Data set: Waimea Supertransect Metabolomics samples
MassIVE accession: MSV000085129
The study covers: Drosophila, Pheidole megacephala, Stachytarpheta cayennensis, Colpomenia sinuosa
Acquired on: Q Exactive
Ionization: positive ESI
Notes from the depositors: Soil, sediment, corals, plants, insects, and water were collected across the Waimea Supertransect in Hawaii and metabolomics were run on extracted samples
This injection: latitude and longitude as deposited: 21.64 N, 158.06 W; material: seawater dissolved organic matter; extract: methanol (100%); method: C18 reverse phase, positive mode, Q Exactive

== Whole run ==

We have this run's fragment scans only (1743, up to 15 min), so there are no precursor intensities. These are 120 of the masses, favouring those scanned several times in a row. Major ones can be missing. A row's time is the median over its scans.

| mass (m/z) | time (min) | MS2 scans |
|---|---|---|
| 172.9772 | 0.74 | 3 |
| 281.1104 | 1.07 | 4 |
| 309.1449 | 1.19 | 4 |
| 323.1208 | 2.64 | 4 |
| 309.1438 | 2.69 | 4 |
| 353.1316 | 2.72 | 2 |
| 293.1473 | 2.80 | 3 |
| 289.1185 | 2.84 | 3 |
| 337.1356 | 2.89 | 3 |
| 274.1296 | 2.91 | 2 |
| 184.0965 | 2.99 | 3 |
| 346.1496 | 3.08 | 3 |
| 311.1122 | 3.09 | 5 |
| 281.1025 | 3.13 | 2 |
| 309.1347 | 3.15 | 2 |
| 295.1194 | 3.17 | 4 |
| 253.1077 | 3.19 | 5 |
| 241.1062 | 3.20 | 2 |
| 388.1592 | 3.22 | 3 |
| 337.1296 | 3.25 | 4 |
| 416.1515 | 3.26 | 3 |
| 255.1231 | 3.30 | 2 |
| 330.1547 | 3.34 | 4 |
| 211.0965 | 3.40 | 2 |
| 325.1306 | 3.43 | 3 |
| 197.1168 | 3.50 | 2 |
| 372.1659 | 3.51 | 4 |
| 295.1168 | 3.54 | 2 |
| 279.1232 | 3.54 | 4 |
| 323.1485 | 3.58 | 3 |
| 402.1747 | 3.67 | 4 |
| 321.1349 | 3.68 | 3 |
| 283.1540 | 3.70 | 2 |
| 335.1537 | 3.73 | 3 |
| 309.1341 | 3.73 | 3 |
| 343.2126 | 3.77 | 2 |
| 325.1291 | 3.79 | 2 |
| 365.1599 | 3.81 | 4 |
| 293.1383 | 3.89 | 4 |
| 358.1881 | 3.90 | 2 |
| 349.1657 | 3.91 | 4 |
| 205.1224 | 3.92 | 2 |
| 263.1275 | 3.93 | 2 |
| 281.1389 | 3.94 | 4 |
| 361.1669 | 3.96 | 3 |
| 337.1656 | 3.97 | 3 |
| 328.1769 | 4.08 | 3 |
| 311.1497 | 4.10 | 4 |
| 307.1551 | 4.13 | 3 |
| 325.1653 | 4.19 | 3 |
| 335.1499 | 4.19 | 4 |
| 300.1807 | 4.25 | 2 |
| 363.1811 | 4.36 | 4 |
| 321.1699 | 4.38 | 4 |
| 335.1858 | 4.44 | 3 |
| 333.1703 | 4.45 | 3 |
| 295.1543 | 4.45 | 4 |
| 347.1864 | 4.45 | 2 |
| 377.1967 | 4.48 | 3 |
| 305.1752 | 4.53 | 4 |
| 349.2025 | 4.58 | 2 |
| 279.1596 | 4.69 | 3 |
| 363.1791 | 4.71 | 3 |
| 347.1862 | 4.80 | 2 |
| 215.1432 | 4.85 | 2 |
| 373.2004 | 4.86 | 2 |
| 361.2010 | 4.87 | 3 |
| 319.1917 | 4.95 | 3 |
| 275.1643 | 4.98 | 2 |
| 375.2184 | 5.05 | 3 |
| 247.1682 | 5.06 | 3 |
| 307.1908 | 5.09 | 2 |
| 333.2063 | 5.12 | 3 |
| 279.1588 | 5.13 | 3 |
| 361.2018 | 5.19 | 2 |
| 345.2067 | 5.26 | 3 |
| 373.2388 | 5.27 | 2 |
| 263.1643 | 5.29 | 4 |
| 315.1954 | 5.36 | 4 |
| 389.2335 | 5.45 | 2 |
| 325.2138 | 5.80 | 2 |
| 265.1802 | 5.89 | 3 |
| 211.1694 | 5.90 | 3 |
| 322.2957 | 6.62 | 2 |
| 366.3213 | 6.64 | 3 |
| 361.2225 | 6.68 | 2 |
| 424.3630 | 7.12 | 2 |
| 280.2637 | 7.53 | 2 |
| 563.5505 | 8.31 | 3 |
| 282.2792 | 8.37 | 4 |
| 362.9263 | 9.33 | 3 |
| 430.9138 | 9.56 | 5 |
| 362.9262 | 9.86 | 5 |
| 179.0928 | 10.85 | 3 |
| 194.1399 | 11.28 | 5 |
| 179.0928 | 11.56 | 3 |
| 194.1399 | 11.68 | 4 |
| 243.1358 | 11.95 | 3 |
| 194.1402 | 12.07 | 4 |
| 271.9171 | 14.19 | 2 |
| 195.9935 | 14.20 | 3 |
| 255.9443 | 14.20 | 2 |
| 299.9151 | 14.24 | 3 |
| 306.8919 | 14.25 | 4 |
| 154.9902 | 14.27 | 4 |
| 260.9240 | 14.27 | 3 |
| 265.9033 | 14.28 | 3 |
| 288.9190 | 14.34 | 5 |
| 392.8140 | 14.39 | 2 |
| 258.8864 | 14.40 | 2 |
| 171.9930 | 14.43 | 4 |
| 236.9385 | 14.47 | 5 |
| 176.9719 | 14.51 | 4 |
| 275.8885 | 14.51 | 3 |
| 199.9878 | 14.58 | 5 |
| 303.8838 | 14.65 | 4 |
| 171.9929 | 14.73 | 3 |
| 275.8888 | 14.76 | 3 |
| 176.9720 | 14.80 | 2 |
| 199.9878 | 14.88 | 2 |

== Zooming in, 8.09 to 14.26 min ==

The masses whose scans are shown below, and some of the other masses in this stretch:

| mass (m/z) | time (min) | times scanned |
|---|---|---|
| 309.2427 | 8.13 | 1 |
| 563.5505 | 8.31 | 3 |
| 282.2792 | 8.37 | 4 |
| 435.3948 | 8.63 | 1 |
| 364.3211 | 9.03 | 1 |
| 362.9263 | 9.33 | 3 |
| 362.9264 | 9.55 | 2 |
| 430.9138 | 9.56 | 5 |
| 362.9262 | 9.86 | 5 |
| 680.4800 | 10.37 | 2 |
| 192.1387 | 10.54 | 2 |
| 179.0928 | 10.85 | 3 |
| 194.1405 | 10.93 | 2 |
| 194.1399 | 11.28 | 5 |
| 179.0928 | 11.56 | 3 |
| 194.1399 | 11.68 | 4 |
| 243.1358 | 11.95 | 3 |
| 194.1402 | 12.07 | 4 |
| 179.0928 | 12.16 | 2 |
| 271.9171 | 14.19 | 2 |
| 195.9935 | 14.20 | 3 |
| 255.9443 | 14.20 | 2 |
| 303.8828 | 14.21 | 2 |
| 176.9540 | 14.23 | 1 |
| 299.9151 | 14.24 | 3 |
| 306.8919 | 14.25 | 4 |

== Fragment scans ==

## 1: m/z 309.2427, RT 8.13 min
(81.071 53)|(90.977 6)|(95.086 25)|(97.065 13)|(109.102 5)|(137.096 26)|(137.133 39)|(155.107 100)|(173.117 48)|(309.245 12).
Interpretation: Ion formula C19H33O3+; adduct and structure open. Likely class: Prenol lipids.
Peaks: m/z 81.071 C6H9+; m/z 95.086 C7H11+; m/z 97.065 C6H9O+; m/z 109.102 C8H13+; m/z 137.096 C9H13O+; m/z 137.133 C10H17+; m/z 155.107 C9H15O2+; m/z 173.117 C9H17O3+; m/z 309.245 C19H33O3+ (precursor)

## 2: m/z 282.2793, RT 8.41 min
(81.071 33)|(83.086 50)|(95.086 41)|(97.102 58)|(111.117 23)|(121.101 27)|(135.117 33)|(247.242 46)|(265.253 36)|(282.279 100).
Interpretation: A weak lead: FA 18:1 amide, C18H35NO, [M+H]+.
Peaks: m/z 81.071 C6H9+; m/z 83.086 C6H11+; m/z 95.086 C7H11+; m/z 97.102 C7H13+; m/z 111.117 C8H15+; m/z 121.101 C9H13+; m/z 135.117 C10H15+; m/z 247.242 C18H31+; m/z 265.253 C18H33O+; m/z 282.279 C18H36NO+ (precursor)

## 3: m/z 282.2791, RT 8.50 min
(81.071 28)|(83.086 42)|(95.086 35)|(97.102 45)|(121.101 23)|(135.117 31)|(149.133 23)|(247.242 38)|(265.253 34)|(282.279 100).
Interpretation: A weak lead: FA 18:1 amide, C18H35NO, [M+H]+.
Peaks: m/z 81.071 C6H9+; m/z 83.086 C6H11+; m/z 95.086 C7H11+; m/z 97.102 C7H13+; m/z 121.101 C9H13+; m/z 135.117 C10H15+; m/z 149.133 C11H17+; m/z 247.242 C18H31+; m/z 265.253 C18H33O+; m/z 282.279 C18H36NO+ (precursor)

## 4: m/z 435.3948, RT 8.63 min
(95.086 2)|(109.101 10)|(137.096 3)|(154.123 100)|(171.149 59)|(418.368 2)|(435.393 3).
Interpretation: Ion formula C27H51N2O2+; adduct and structure open.
Peaks: m/z 109.101 C8H13+; m/z 154.123 C9H16NO+; m/z 171.149 C9H19N2O+; m/z 435.393 C27H51N2O2+ (precursor)

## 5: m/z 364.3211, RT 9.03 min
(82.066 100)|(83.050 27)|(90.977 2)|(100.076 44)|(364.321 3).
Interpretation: Ion formula C23H42NO2+; adduct and structure open.
Peaks: m/z 82.066 C5H8N+; m/z 83.050 C5H7O+; m/z 100.076 C5H10NO+; m/z 364.321 C23H42NO2+ (precursor)

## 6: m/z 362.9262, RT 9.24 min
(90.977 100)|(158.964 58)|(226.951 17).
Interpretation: Reads as salt cluster ion.

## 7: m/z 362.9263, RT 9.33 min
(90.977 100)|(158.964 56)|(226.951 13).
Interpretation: Reads as salt cluster ion.

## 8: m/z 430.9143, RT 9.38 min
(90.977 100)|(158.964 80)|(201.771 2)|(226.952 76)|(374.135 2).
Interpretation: Reads as salt cluster ion.

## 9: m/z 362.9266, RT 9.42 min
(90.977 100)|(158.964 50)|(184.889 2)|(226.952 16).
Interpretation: Reads as salt cluster ion.

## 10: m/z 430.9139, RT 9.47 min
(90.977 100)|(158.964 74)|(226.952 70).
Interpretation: Reads as salt cluster ion.

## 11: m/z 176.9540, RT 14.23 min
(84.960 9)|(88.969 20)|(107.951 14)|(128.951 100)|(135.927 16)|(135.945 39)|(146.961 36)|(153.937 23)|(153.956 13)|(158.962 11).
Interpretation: Reads as inorganic or metal-containing ion.

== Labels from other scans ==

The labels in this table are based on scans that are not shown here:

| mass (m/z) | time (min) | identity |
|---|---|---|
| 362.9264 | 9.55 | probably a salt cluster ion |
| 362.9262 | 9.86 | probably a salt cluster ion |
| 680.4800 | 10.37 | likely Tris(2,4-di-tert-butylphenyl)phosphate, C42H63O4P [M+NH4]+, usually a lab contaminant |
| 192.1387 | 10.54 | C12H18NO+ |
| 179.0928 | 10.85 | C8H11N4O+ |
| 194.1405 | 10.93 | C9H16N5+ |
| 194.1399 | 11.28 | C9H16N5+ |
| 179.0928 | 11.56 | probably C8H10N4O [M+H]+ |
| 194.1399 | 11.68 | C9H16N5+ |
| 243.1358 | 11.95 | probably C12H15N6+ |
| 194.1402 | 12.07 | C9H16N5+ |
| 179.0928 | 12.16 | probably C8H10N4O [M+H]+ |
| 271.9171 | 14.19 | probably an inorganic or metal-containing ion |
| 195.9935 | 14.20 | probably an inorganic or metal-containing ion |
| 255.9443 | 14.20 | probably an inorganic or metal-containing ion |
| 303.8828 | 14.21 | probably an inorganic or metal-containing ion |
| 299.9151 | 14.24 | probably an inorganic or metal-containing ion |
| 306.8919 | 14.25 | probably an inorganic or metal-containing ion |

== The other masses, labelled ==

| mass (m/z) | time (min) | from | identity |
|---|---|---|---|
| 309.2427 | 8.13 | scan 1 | C19H33O3+ |
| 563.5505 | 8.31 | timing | probably [2M+H]+ of the molecule that gives 282.2792 (tentatively FA 18:1 amide), usually a lab contaminant |
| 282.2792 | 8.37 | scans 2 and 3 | tentatively FA 18:1 amide, C18H35NO [M+H]+, usually a lab contaminant |
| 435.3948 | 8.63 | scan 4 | C27H51N2O2+ |
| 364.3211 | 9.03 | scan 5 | C23H42NO2+ |
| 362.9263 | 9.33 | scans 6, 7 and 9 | probably a salt cluster ion |
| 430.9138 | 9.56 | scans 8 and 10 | probably a salt cluster ion |
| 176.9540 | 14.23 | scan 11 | probably an inorganic or metal-containing ion |

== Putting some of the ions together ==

- At 8.37 min, 2 masses probably come from one molecule, tentatively FA 18:1 amide (C18H35NO), usually a lab contaminant: 282.2792 [M+H]+ and 563.5505 [2M+H]+.